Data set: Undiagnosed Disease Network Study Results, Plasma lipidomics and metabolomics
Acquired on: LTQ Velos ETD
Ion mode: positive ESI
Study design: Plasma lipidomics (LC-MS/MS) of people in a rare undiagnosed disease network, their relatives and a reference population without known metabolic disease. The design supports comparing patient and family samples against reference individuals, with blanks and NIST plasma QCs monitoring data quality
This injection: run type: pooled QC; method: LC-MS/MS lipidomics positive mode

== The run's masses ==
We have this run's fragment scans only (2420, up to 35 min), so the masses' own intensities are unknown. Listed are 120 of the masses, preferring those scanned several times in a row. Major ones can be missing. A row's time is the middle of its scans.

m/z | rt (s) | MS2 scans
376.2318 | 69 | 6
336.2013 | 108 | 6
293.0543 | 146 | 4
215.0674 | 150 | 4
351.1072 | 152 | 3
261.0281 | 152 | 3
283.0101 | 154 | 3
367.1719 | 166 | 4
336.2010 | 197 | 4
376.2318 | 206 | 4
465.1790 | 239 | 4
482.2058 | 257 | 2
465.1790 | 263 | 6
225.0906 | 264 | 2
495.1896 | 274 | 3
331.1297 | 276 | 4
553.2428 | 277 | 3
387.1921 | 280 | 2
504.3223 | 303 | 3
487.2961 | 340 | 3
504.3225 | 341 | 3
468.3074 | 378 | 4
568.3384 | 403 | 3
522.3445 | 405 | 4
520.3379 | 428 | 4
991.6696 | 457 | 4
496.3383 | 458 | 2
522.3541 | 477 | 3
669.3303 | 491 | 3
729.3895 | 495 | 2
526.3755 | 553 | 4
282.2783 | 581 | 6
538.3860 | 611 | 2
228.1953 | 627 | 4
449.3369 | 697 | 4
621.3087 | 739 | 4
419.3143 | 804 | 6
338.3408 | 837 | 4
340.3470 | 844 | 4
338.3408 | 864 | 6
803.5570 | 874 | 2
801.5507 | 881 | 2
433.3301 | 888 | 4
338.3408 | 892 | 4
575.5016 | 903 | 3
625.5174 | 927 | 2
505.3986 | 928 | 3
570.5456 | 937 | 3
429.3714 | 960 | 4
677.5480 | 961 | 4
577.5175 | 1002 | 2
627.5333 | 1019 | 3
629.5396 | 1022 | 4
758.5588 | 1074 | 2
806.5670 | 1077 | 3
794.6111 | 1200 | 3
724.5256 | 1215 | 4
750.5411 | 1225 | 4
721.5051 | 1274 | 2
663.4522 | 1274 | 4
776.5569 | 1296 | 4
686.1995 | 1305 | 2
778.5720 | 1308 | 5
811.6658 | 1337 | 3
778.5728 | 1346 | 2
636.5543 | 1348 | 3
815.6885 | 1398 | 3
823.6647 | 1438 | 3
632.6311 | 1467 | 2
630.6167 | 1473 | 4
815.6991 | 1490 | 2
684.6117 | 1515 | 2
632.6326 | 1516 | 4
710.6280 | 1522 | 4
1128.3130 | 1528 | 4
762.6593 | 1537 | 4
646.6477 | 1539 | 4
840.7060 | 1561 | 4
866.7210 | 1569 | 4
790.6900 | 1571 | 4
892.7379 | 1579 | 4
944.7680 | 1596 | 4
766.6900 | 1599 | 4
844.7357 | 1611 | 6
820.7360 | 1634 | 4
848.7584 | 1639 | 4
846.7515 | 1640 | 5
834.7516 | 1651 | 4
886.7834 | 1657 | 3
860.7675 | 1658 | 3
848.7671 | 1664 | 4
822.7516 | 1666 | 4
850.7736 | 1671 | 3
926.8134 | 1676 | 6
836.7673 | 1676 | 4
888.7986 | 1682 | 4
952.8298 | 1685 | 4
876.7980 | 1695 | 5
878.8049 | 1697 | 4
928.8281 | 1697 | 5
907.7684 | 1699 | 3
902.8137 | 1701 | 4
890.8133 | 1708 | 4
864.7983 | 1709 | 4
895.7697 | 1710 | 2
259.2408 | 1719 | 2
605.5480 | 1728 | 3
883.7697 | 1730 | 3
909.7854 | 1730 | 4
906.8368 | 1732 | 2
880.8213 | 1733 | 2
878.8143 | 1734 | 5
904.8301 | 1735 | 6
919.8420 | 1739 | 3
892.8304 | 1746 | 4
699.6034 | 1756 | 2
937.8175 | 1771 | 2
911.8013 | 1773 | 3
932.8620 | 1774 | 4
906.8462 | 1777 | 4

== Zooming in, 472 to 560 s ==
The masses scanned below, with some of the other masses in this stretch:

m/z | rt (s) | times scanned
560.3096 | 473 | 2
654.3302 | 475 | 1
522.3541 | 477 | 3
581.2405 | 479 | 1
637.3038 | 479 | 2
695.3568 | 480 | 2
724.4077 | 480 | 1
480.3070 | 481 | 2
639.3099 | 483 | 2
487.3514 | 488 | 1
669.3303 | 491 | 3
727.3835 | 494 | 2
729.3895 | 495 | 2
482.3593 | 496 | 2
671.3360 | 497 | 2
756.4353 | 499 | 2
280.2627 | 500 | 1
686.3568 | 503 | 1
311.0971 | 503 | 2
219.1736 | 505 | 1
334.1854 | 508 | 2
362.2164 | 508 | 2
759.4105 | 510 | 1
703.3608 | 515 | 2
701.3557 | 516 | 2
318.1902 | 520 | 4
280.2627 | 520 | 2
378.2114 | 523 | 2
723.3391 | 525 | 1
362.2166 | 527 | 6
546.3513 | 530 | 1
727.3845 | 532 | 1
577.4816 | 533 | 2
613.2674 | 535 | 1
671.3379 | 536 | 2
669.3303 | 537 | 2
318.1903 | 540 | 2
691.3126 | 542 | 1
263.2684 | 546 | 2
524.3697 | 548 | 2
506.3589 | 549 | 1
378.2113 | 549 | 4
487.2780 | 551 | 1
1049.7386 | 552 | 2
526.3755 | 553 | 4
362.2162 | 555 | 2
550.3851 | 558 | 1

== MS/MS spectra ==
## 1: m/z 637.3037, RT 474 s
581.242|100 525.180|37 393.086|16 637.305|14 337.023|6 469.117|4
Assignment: Best ion formula, uncertain: C33H51O8P2+. This ion alone may not settle the call.
Fragment ions:
- m/z 337.023 C11H15O8P2+
- m/z 393.086 C15H23O8P2+
- m/z 469.117 C21H27O8P2+ (C12H24 lost)
- m/z 525.180 C25H35O8P2+ (C8H16 lost)
- m/z 581.242 C29H43O8P2+ (C4H8 lost)
- m/z 637.305 C33H51O8P2+ (precursor)

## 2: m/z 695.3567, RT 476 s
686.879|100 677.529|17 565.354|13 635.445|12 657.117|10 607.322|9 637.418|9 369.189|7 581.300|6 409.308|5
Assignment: Best ion formula, uncertain: C35H57N2O8P2+. This ion alone may not settle the call. Much of the strong signal is not assigned to this ion.

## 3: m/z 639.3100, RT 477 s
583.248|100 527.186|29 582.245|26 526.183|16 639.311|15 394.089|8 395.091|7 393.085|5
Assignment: Losses from the precursor: C4H8 to 583.248. Formula candidates: C31H47N2O12+, score 0.14. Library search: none.

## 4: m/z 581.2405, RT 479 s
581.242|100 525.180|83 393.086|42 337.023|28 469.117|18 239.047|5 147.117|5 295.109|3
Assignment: Losses from the precursor: C4H8 to 525.180. Low-mass fragments fit 147.117 C11H15+. Formula candidates: C23H42NaO15+, score 0.29; C29H43O8P2+, score 0.21. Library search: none.

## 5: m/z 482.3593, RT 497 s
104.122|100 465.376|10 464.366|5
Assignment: Ion formula C24H53NO6P+; adduct and structure open. This scan alone may not settle the call. Much of the strong signal is not assigned to this ion.

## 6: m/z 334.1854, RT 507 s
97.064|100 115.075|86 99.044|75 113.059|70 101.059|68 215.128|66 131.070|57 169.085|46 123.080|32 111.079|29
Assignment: Best ion formula, uncertain: C15H28NO7+. The call may need more than this one scan.
Fragment ions:
- m/z 97.064 C6H9O+
- m/z 99.044 C5H7O2+
- m/z 101.059 C5H9O2+
- m/z 111.079 C7H11O+
- m/z 113.059 C6H9O2+
- m/z 115.075 C6H11O2+
- m/z 123.080 C8H11O+
- m/z 131.070 C6H11O3+
- m/z 169.085 C9H13O3+ (C6H15NO4 lost)
- m/z 215.128 C11H19O4+ (C4H9NO3 lost)

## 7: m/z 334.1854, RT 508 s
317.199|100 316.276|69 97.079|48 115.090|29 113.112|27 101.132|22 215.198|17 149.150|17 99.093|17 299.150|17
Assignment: Losses from the precursor: H2O + NH3 to 299.150. Low-mass fragments fit 101.132 C7H17+. Formula: undetermined. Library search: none.

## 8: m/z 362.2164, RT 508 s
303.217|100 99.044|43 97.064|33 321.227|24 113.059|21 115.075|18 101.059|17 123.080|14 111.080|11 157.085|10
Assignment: Ion C17H32NO7+, likely [M+NH4]+ of C17H28O7; structure open. This scan alone may not settle the call.
Fragment ions:
- m/z 97.064 C6H9O+
- m/z 99.044 C5H7O2+
- m/z 101.059 C5H9O2+
- m/z 111.080 C7H11O+
- m/z 113.059 C6H9O2+
- m/z 115.075 C6H11O2+
- m/z 123.080 C8H11O+
- m/z 157.085 C8H13O3+
- m/z 303.217 C16H31O5+ (CHNO2 lost)

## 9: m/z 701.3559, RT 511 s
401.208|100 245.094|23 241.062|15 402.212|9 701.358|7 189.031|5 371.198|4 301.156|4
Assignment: Best ion formula, uncertain: C35H59O10P2+.
Fragment ions:
- m/z 189.031 C7H10O4P+
- m/z 241.062 C11H14O4P+
- m/z 245.094 C11H18O4P+
- m/z 401.208 C20H34O6P+
- m/z 701.358 C35H59O10P2+ (precursor)

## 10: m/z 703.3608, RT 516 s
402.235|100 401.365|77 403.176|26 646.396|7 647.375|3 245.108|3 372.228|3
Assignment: Best ion formula, uncertain: C35H59O10P2+. What was isolated is the M+2 isotope of that ion.

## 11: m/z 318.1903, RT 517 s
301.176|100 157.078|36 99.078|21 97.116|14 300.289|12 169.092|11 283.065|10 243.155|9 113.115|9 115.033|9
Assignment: Ion formula C15H28NO6+; adduct and structure open. This scan alone may not settle the call. Much of the strong signal is not assigned to this ion.

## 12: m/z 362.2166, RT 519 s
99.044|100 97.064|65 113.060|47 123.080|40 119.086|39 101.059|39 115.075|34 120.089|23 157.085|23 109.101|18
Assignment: Ion C17H32NO7+, likely [M+NH4]+ of C17H28O7; structure open.
Fragment ions:
- m/z 97.064 C6H9O+
- m/z 99.044 C5H7O2+
- m/z 101.059 C5H9O2+
- m/z 109.101 C8H13+
- m/z 113.060 C6H9O2+
- m/z 115.075 C6H11O2+
- m/z 119.086 C9H11+
- m/z 123.080 C8H11O+
- m/z 157.085 C8H13O3+

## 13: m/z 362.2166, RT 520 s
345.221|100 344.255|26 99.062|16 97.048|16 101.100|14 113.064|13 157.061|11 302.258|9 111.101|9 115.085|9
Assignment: Ion formula C17H32NO7+; adduct and structure open. This scan alone may not settle the call.

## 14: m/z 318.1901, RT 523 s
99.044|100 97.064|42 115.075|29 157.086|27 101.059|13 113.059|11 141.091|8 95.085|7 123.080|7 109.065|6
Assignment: Ion C15H28NO6+, likely [M+NH4]+ of C15H24O6; structure open.
Chance of each structure for C15H24O6 [M+NH4]+:
- 11% CC=COC1C(C2COC(C)(C)O2)OC2OC(C)(C)OC21
- 89% something else
Fragment ions:
- m/z 95.085 C7H11+
- m/z 97.064 C6H9O+
- m/z 99.044 C5H7O2+
- m/z 101.059 C5H9O2+
- m/z 109.065 C7H9O+
- m/z 113.059 C6H9O2+
- m/z 115.075 C6H11O2+
- m/z 123.080 C8H11O+ (C7H17NO5 lost)
- m/z 141.091 C8H13O2+ (C7H15NO4 lost)
- m/z 157.086 C8H13O3+ (C7H15NO3 lost)

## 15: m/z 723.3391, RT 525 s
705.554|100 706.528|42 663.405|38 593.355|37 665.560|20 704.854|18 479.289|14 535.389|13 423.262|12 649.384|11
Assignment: Best ion formula, uncertain: C35H58NaO10P2+. This ion alone may not settle the call.

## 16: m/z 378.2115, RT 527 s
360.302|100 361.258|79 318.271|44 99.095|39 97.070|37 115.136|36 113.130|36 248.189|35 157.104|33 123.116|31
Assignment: Best ion formula, uncertain: C17H32NO8+. This scan alone may not settle the call.

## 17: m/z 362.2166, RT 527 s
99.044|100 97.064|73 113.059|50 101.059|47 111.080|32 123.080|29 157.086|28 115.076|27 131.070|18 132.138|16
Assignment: Ion C17H32NO7+, likely [M+NH4]+ of C17H28O7; structure open.
Fragment ions:
- m/z 97.064 C6H9O+
- m/z 99.044 C5H7O2+
- m/z 101.059 C5H9O2+
- m/z 111.080 C7H11O+
- m/z 113.059 C6H9O2+
- m/z 115.076 C6H11O2+
- m/z 123.080 C8H11O+
- m/z 131.070 C6H11O3+
- m/z 157.086 C8H13O3+

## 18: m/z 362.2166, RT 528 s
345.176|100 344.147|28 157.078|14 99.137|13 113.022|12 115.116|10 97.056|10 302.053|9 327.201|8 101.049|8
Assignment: Ion formula C17H32NO7+; adduct and structure open. This scan alone may not settle the call.

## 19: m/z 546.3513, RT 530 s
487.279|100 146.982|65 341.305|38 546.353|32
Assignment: Likely the lipid LPC 18:0 (C26H54NO7P, [M+Na]+).
Fragment ions:
- m/z 146.982 C2H5NaO4P+
- m/z 341.305 C21H41O3+
- m/z 487.279 C23H45NaO7P+ (C3H9N lost)
- m/z 546.353 C26H54NNaO7P+ (precursor)

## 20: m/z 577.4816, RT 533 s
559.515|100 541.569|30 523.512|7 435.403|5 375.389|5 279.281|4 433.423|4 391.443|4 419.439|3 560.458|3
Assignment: Ion formula C36H65O5+; adduct and structure open. This scan alone may not settle the call. Much of the strong signal is not assigned to this ion.

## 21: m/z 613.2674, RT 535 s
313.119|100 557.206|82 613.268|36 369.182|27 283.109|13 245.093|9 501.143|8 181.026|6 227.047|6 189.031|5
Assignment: Losses from the precursor: C4H8 to 557.206. Formula candidates: C30H47O9P2+, score 0.26. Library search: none.

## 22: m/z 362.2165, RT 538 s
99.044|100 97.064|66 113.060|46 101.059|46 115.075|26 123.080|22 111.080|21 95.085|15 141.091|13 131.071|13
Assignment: Ion C17H32NO7+, likely [M+NH4]+ of C17H28O7; structure open.
Fragment ions:
- m/z 95.085 C7H11+
- m/z 97.064 C6H9O+
- m/z 99.044 C5H7O2+
- m/z 101.059 C5H9O2+
- m/z 111.080 C7H11O+
- m/z 113.060 C6H9O2+
- m/z 115.075 C6H11O2+
- m/z 123.080 C8H11O+
- m/z 131.071 C6H11O3+
- m/z 141.091 C8H13O2+

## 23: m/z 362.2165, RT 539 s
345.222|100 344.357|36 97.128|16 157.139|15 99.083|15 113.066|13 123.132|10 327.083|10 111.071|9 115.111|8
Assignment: Ion formula C17H32NO7+; adduct and structure open. This scan alone may not settle the call.

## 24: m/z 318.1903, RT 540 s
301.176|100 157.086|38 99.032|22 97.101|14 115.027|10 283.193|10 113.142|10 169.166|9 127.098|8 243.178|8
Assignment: Ion formula C15H28NO6+; adduct and structure open. This scan alone may not settle the call.

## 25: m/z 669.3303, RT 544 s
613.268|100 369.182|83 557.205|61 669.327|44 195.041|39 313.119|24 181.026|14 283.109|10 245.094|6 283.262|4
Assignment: Best ion formula, uncertain: C34H55O9P2+. The call may need more than this one scan.
Fragment ions:
- m/z 181.026 C5H10O5P+
- m/z 195.041 C6H12O5P+
- m/z 245.094 C11H18O4P+
- m/z 283.109 C14H20O4P+
- m/z 283.262 C18H35O2+
- m/z 313.119 C15H22O5P+
- m/z 369.182 C19H30O5P+
- m/z 557.205 C26H39O9P2+ (C8H16 lost)
- m/z 613.268 C30H47O9P2+ (C4H8 lost)
- m/z 669.327 C34H55O9P2+ (precursor)

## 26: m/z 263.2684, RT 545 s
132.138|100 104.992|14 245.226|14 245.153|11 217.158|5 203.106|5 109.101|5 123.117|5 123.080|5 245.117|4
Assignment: Best ion formula, uncertain: C14H35N2O2+.
Fragment ions:
- m/z 109.101 C8H13+
- m/z 123.117 C9H15+
- m/z 132.138 C7H18NO+ (C7H17NO lost)

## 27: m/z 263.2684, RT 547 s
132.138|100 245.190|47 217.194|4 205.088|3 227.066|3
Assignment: Best ion formula, uncertain: C14H35N2O2+. This scan alone may not settle the call.
Fragment ions:
- m/z 132.138 C7H18NO+ (C7H17NO lost)

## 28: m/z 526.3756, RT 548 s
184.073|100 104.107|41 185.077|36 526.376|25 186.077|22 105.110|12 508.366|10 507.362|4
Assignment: Best ion formula, uncertain: C26H55NO7P+. What was isolated is the M+2 isotope of that ion.

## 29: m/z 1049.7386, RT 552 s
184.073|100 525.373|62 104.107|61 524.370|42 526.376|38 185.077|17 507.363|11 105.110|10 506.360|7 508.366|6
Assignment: Best ion formula, uncertain: C52H109N2O14P2+. What was isolated is the M+2 isotope of that ion.

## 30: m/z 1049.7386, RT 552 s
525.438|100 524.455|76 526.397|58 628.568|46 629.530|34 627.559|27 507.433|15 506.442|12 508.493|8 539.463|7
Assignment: Best ion formula, uncertain: C52H109N2O14P2+. What was isolated is the M+2 isotope of that ion.

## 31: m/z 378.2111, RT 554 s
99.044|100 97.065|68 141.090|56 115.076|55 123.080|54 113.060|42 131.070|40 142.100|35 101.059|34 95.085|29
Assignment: Best ion formula, uncertain: C17H32NO8+. The call may need more than this one scan.
Fragment ions:
- m/z 95.085 C7H11+
- m/z 97.065 C6H9O+
- m/z 99.044 C5H7O2+
- m/z 101.059 C5H9O2+
- m/z 113.060 C6H9O2+
- m/z 115.076 C6H11O2+
- m/z 123.080 C8H11O+
- m/z 131.070 C6H11O3+
- m/z 141.090 C8H13O2+

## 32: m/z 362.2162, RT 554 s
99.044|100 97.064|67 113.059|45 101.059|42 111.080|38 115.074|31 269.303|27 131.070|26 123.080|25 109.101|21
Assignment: Ion C17H32NO7+, likely [M+NH4]+ of C17H28O7; structure open.
Fragment ions:
- m/z 97.064 C6H9O+
- m/z 99.044 C5H7O2+
- m/z 101.059 C5H9O2+
- m/z 109.101 C8H13+
- m/z 111.080 C7H11O+
- m/z 113.059 C6H9O2+
- m/z 115.074 C6H11O2+
- m/z 123.080 C8H11O+
- m/z 131.070 C6H11O3+

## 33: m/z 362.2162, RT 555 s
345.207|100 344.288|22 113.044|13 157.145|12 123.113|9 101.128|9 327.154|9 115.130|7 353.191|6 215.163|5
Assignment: Ion formula C17H32NO7+; adduct and structure open. This scan alone may not settle the call.

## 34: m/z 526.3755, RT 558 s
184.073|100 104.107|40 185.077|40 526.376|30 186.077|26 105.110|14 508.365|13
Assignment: Best ion formula, uncertain: C26H55NO7P+. Likely class: Glycerophospholipids. What was isolated is the M+2 isotope of that ion.

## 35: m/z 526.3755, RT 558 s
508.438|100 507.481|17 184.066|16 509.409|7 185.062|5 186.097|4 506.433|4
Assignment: Best ion formula, uncertain: C26H55NO7P+. What was isolated is the M+2 isotope of that ion.

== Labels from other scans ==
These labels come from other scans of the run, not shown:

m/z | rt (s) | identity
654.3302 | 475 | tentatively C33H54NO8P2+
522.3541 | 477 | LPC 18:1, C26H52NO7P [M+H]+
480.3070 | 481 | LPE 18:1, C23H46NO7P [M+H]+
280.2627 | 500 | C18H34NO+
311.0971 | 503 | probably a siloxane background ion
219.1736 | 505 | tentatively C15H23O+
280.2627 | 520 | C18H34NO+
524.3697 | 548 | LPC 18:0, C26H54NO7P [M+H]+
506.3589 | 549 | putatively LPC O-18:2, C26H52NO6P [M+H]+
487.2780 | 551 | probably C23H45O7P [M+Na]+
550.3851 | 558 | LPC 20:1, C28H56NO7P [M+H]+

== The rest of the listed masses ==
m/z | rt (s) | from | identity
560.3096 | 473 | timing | probably [M+K]+ of the molecule that gives 522.3541 (LPC 18:1)
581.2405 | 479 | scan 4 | unknown
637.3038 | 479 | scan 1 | tentatively C33H51O8P2+
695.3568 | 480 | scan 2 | tentatively C35H57N2O8P2+ (the spectrum may be mixed)
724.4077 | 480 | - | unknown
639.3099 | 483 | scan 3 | unknown
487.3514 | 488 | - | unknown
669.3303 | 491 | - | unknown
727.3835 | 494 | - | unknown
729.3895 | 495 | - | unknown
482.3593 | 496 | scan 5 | probably C24H53NO6P+ (the spectrum may be mixed)
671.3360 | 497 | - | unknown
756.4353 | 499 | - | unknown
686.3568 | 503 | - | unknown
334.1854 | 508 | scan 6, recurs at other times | tentatively C15H28NO7+ (perhaps background, or a peak's tail)
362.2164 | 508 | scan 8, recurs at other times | probably C17H28O7 [M+NH4]+ (perhaps background, or a peak's tail)
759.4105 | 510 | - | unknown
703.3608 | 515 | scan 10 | perhaps an isotope peak of C35H59O10P2+
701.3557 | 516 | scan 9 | tentatively C35H59O10P2+
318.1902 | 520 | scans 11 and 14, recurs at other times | probably C15H24O6 [M+NH4]+ (perhaps background, or a peak's tail)
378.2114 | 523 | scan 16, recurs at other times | tentatively C17H32NO8+ (perhaps background, or a peak's tail)
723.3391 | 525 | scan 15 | tentatively C35H58NaO10P2+
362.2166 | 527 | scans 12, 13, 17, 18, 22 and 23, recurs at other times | probably C17H28O7 [M+NH4]+ (perhaps background, or a peak's tail)
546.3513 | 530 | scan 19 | likely LPC 18:0, C26H54NO7P [M+Na]+
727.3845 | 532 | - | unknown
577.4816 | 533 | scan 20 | probably C36H65O5+ (the spectrum may be mixed)
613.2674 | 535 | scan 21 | unknown
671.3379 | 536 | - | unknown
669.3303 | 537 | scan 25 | tentatively C34H55O9P2+
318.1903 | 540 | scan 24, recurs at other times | probably C15H28NO6+ (perhaps background, or a peak's tail)
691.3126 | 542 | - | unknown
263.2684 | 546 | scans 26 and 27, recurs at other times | tentatively C14H35N2O2+ (perhaps background, or a peak's tail)
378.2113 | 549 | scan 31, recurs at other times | tentatively C17H32NO8+ (perhaps background, or a peak's tail)
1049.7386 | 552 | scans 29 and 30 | perhaps an isotope peak of C52H109N2O14P2+
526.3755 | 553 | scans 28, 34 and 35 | perhaps an isotope peak of C26H55NO7P+
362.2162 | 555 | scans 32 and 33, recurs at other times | probably C17H28O7 [M+NH4]+ (perhaps background, or a peak's tail)

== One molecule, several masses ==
- At 477 s, 2 masses probably come from one molecule, LPC 18:1 (C26H52NO7P): 522.3541 [M+H]+ and 560.3096 [M+K]+.